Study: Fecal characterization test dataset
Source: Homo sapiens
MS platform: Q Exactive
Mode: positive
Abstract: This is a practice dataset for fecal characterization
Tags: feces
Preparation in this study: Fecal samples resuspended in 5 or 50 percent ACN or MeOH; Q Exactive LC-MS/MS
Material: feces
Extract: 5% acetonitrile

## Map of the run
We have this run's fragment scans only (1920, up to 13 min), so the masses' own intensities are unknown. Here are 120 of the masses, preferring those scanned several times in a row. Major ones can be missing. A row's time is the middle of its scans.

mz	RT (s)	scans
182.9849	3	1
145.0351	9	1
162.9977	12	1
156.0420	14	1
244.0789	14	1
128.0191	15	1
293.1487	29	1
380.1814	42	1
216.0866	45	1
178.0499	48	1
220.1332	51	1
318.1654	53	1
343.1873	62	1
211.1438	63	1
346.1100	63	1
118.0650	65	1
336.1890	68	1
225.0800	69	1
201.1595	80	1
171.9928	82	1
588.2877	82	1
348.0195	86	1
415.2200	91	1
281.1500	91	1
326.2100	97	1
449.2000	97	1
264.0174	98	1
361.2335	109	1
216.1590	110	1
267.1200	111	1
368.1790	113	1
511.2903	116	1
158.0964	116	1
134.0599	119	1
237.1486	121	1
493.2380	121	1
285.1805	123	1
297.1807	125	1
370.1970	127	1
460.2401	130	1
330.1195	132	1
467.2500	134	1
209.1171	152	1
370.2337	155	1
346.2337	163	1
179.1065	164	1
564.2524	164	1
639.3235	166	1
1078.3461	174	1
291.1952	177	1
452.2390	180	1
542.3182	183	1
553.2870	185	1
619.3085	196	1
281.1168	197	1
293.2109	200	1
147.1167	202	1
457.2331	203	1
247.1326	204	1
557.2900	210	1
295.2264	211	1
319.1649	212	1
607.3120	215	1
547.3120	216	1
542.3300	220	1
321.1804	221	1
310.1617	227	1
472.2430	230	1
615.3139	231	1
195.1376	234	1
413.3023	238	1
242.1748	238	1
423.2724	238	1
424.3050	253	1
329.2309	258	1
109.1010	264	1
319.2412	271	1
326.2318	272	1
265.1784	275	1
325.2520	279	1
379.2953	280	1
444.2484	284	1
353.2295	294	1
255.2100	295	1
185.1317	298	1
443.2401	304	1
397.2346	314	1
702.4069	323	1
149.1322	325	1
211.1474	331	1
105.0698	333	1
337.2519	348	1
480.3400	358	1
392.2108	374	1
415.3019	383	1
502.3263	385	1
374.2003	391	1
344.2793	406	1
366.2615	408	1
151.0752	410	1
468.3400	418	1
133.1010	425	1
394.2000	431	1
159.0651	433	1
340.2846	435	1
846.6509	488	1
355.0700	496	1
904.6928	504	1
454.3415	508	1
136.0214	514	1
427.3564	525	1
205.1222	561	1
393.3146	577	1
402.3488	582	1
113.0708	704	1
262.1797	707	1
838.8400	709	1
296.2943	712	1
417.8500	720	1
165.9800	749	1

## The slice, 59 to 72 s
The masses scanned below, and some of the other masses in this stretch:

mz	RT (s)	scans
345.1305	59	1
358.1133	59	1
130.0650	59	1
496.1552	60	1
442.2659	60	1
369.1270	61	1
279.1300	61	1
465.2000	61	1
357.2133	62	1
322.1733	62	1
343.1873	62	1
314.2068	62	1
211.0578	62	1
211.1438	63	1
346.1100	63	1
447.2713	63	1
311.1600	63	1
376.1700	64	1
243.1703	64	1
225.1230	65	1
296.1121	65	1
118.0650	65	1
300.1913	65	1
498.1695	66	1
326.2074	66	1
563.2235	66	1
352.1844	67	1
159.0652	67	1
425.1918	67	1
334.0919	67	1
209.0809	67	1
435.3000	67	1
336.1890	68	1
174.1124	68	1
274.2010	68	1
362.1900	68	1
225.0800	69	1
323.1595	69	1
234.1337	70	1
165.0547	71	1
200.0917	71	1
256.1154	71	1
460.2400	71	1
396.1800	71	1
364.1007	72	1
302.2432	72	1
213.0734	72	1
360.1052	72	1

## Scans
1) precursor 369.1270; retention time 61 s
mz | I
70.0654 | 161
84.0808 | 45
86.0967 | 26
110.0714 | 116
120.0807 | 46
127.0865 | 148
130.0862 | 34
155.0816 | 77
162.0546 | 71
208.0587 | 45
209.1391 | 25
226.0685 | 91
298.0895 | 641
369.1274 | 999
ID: Peaks explained: 298.0895 C11H17NNaO7+, 70.0654 C4H8N+. C14H22N2NaO8+; most likely C14H22N2O8 as [M+Na]+. No structure assigned.
Candidates for C14H22N2O8 [M+Na]+, with the chance of each:
(anNAM)-A, CC(=O)NC1C2OCC(O2)C(O)C1OC(C)C(=O)NC(C)C(=O)O (in silico) (17%)
other (83%)

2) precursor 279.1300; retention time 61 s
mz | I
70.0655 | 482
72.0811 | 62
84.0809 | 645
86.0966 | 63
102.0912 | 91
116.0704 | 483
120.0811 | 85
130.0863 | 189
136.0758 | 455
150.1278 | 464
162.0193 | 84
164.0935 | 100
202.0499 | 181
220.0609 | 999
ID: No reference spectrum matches. Formula: undetermined. By mass alone: 150.1278 C10H16N+, 136.0758 C8H10NO+, 116.0704 C5H10NO2+, 84.0809 C5H10N+, 70.0655 C4H8N+. Possible markers: 136.0758 (tyrosine immonium), 84.0809 (lysine or pipecolate immonium), 70.0655 (proline immonium).

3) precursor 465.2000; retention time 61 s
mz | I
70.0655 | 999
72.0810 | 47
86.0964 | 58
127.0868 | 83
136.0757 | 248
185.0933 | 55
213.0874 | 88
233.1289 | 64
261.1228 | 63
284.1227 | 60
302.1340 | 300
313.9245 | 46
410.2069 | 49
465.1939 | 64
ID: C21H29N4O8+; most likely C21H28N4O8 as [M+H]+. No structure assigned. Class: Polypeptides.
Candidates for C21H28N4O8 [M+H]+, with the chance of each:
CC(NC(=O)C(CC(=O)O)NC(=O)C1CCCN1C(=O)C(N)Cc1ccc(O)cc1)C(=O)O (in silico) (19%)
other (81%)

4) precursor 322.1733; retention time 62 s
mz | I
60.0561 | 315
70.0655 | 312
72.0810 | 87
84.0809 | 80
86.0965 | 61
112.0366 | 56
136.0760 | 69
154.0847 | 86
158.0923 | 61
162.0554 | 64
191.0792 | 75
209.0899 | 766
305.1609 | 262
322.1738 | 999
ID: C14H25N3NaO4+; most likely C14H25N3O4 as [M+Na]+. No structure assigned. This ion alone may not settle the call.

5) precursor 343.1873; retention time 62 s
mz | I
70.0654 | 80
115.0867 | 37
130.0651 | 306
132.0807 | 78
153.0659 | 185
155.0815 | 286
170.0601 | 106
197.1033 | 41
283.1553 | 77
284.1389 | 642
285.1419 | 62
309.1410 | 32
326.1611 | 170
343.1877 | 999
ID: [M+H]+ of C17H22N6O2; a weak lead is NC(N)=NCCCC1NC(=O)C(Cc2c[nH]c3ccccc23)NC1=O or something close to it. Class: Indoles and derivatives.

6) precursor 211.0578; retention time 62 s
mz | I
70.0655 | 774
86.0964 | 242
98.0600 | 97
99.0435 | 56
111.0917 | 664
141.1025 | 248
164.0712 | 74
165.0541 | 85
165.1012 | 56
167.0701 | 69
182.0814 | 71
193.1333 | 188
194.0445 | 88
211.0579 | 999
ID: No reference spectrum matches. Formula: undetermined.

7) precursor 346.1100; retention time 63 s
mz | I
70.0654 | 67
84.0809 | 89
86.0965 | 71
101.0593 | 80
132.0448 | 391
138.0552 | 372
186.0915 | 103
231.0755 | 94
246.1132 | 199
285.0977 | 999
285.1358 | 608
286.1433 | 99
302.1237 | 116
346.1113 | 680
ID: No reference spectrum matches. Formula: undetermined. By mass alone: 138.0552 C7H8NO2+, 86.0965 C5H12N+, 84.0809 C5H10N+, 70.0654 C4H8N+.

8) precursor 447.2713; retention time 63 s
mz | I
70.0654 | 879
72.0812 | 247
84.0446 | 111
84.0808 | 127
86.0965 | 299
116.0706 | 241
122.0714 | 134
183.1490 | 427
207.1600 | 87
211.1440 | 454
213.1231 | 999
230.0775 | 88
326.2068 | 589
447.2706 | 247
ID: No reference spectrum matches. Tentative formulas, best first: C22H35N6O4+, score 0.08. By mass alone: 122.0714 C6H8N3+, 116.0706 C5H10NO2+, 86.0965 C5H12N+, 72.0812 C4H10N+, 70.0654 C4H8N+. Possible markers: 86.0965 (leucine or isoleucine immonium), 70.0654 (proline immonium).

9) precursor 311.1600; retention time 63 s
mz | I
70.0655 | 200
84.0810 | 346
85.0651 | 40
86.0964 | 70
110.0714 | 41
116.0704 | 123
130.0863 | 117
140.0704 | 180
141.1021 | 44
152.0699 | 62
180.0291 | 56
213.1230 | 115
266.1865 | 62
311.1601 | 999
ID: Best ion formula, uncertain: C15H23N2O5+.

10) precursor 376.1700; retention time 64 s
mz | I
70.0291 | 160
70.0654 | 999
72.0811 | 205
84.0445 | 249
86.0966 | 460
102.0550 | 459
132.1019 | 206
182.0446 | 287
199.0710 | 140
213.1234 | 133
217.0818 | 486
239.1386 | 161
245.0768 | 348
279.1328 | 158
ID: Best ion formula, uncertain: C15H26N3O8+. A better scan would help confirm this.

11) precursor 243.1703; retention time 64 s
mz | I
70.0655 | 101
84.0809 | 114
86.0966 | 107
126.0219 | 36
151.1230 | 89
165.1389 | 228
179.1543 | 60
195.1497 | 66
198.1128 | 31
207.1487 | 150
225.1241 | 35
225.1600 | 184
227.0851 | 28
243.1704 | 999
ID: Peaks explained: 225.1600 C12H21N2O2+, 165.1389 C10H17N2+. The ion is C12H23N2O3+.

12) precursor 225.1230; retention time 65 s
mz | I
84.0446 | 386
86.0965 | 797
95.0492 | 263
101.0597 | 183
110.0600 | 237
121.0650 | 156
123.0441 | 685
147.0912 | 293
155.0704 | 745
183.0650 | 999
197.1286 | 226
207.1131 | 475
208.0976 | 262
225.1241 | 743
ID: The ion is C11H17N2O3+.

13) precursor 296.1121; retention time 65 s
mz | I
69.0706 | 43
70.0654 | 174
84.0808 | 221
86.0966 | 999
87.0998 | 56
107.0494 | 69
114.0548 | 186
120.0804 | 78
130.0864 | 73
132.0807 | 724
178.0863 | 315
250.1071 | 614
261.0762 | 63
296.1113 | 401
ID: Assigned product ions: 250.1071 C13H16NO4+, 132.0807 C9H10N+, 86.0966 C5H12N+. C14H18NO6+; most likely C14H17NO6 as [M+H]+. No structure assigned. Class: Carboxylic acids and derivatives.

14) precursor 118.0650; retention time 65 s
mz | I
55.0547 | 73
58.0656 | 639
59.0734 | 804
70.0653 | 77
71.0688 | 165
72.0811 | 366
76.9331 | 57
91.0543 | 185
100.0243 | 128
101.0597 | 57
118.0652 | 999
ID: The ion is C8H8N+.

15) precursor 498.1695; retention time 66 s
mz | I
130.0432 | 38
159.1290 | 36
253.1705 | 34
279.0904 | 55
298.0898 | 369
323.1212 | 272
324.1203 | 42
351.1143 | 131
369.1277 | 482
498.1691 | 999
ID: [M+Na]+ of C19H29N3O11; probably (anNAM)-Ae, CC(=O)NC1C2OCC(O2)C(O)C1OC(C)C(=O)NC(C)C(=O)NC(CCC(=O)O)C(=O)O or a near isomer. Class: Carboxylic acids and derivatives. A better scan would help confirm this.

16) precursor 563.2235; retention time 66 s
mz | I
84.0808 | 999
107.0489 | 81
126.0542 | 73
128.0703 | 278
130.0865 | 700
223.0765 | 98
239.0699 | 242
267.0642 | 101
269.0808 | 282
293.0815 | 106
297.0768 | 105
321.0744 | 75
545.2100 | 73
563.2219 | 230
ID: C27H35N2O11+; most likely C27H34N2O11 as [M+H]+. No structure assigned.

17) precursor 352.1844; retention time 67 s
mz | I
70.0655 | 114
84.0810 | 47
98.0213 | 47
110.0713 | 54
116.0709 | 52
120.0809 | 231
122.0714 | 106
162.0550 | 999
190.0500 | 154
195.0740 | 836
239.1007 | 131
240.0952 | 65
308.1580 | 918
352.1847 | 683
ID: Fragment formulas: 308.1580 C13H23N3NaO4+, 195.0740 C7H12N2NaO3+, 162.0550 C9H8NO2+. C15H27N3NaO5+; most likely C15H27N3O5 as [M+Na]+. No structure assigned.

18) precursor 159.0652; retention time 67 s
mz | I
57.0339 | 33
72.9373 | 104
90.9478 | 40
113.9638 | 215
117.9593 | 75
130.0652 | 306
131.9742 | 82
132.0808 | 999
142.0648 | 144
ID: Best ion formula, uncertain: C7H11O4+. This spectrum alone may not be enough to confirm it. Much of the strong signal is not assigned to this ion.

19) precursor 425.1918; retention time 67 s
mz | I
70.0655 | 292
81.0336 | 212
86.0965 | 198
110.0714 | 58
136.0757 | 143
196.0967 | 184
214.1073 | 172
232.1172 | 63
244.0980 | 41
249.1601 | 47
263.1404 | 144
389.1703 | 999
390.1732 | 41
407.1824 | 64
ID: C20H29N2O8+; most likely C20H28N2O8 as [M+H]+. No structure assigned. Class: Carboxylic acids and derivatives.
Candidates for C20H28N2O8 [M+H]+, with the chance of each:
O=C(O)C(Cc1ccccc1)NC(=O)C1CCCN1CC(=O)C(O)C(O)C(O)CO (in silico) (10%)
O=C(O)C(Cc1ccccc1)NC(=O)C1CCCN1CC1(O)OC(CO)C(O)C1O (in silico) (9%)
other (81%)

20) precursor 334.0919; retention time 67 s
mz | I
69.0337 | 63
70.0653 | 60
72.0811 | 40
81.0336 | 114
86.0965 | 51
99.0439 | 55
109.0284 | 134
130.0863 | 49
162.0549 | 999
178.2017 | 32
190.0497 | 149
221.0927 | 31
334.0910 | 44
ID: Best ion formula, uncertain: C16H16NO7+. This ion alone may not settle the call.

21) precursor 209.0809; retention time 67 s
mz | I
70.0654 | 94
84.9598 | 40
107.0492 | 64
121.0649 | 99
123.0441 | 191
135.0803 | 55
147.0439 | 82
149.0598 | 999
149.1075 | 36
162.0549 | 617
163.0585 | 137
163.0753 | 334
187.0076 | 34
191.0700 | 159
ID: C11H13O4+; most likely C11H12O4 as [M+H]+. No structure assigned.
Candidates for C11H12O4 [M+H]+, with the chance of each:
5-(3,4-Dihydroxybenzyl)-4,5-dihydrofuran-2(3H)-one, O=C1CCC(Cc2ccc(O)c(O)c2)O1 (25%)
5-(3',5'-dihydroxyphenyl)-gamma-valerolactone, O=C1CCC(Cc2cc(O)cc(O)c2)O1 (8%)
other (67%)

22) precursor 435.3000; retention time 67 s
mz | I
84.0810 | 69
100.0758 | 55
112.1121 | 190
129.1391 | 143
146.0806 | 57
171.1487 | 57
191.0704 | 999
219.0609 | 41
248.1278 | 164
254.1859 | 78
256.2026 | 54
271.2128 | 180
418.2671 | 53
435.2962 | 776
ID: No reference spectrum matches. Formula: undetermined. By mass alone: 146.0806 C6H12NO3+, 129.1391 C7H17N2+, 112.1121 C7H14N+, 100.0758 C5H10NO+, 84.0810 C5H10N+.

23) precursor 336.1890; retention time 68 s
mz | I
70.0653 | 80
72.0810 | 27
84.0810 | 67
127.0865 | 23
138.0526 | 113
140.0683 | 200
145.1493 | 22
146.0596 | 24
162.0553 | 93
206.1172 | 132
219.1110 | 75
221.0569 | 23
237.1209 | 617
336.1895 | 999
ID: C15H27N3NaO4+; most likely C15H27N3O4 as [M+Na]+. No structure assigned.
Candidates for C15H27N3O4 [M+Na]+, with the chance of each:
Pro-Val-Val, CC(C)C(NC(=O)C(NC(=O)C1CCCN1)C(C)C)C(=O)O (19%)
other (81%)

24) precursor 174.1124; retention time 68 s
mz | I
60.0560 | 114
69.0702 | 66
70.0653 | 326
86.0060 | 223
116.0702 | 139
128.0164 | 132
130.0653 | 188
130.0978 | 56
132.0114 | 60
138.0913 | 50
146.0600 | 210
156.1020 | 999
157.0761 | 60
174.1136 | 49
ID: Fragments: 156.1020 C8H14NO2+, 70.0653 C4H8N+. C8H16NO3+; most likely C8H15NO3 as [M+H]+. No structure assigned.
Candidates for C8H15NO3 [M+H]+, with the chance of each:
swainsonine, OC1CN2CCCC(O)C2C1O (11%)
1-(1-hydroxypropyl)pyrrolidine-2-carboxylic acid, CCC(O)N1CCCC1C(=O)O (8%)
1-(hydroxymethyl)-2,3,5,6,7,8-hexahydropyrrolizine-1,2-diol, OCC1(O)C(O)CN2CCCC21 (5%)
other (76%)

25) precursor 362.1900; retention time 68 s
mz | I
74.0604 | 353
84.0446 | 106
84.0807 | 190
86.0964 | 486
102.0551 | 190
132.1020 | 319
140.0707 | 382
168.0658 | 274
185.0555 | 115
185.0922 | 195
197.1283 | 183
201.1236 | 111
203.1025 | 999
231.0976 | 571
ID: C15H28N3O7+; most likely C15H27N3O7 as [M+H]+. No structure assigned. Class: Polypeptides.
Candidates for C15H27N3O7 [M+H]+, with the chance of each:
Thr-Glu-Leu, CC(C)CC(NC(=O)C(CCC(=O)O)NC(=O)C(N)C(C)O)C(=O)O (25%)
Thr-Glu-Ile, CCC(C)C(NC(=O)C(CCC(=O)O)NC(=O)C(N)C(C)O)C(=O)O (9%)
other (66%)

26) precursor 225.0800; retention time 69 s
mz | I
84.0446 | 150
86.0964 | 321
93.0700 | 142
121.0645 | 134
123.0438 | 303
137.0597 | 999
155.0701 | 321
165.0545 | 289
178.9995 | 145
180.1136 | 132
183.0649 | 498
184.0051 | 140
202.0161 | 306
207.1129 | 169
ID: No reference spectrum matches. Formula: undetermined. By mass alone: 93.0700 C7H9+, 86.0964 C5H12N+, 84.0446 C4H6NO+. Possible markers: 86.0964 (leucine or isoleucine immonium).

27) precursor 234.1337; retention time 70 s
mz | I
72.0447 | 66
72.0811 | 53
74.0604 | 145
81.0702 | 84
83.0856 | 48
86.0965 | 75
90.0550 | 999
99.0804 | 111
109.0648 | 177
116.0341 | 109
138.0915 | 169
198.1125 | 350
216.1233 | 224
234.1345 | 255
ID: C10H20NO5+; most likely C10H19NO5 as [M+H]+. No structure assigned.
Candidates for C10H19NO5 [M+H]+, with the chance of each:
CC(O)C(C)(C)C(O)C(=O)NCCC(=O)O (20%)
CCC(C)(CO)C(O)C(=O)NCCC(=O)O (in silico) (10%)
CC(C)(CCO)C(O)C(=O)NCCC(=O)O (3%)
other (67%)

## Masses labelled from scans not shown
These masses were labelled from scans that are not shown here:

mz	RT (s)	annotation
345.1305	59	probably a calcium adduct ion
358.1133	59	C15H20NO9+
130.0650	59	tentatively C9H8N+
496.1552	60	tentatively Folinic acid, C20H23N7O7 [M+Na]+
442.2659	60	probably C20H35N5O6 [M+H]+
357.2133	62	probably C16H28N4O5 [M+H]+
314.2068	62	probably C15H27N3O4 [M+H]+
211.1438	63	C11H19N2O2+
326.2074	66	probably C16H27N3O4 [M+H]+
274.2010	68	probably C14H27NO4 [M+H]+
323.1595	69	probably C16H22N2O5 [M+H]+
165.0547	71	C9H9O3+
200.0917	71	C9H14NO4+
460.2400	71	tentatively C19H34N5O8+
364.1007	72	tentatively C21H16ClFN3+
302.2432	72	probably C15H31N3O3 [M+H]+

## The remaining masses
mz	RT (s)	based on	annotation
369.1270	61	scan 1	probably C14H22N2O8 [M+Na]+
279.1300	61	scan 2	unassigned
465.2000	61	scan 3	probably C21H28N4O8 [M+H]+
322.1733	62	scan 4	probably C14H25N3O4 [M+Na]+
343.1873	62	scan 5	tentatively NC(N)=NCCCC1NC(=O)C(Cc2c[nH]c3ccccc23)NC1=O or an isomer, C17H22N6O2 [M+H]+
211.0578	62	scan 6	unassigned
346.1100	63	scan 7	unassigned
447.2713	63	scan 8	unassigned
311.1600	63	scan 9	tentatively C15H23N2O5+
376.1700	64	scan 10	tentatively C15H26N3O8+
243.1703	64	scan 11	C12H23N2O3+
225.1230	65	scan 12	C11H17N2O3+
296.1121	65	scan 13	probably C14H17NO6 [M+H]+
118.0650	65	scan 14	probably C8H8N+
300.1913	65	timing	probably [M+H]+ of the molecule that gives 322.1733 (C14H25N3O4)
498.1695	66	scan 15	likely (anNAM)-Ae or an isomer, C19H29N3O11 [M+Na]+
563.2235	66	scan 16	probably C27H34N2O11 [M+H]+
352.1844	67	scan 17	probably C15H27N3O5 [M+Na]+
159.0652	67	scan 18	tentatively C7H11O4+ (the spectrum may be mixed)
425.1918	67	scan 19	probably C20H28N2O8 [M+H]+
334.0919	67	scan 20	tentatively C16H16NO7+
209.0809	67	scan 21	probably C11H12O4 [M+H]+
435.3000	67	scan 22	unassigned
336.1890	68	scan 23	probably C15H27N3O4 [M+Na]+
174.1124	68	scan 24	probably C8H15NO3 [M+H]+
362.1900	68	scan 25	probably C15H27N3O7 [M+H]+
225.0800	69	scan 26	unassigned
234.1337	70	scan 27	probably C10H19NO5 [M+H]+
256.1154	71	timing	probably [M+Na]+ of the molecule that gives 234.1337 (C10H19NO5)
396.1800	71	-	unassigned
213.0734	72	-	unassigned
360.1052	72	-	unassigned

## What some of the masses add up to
- At 62 s, 2 masses probably come from one molecule, C14H25N3O4: 322.1733 [M+Na]+ and 300.1913 [M+H]+.
- At 70 s, 2 masses probably come from one molecule, C10H19NO5: 234.1337 [M+H]+ and 256.1154 [M+Na]+.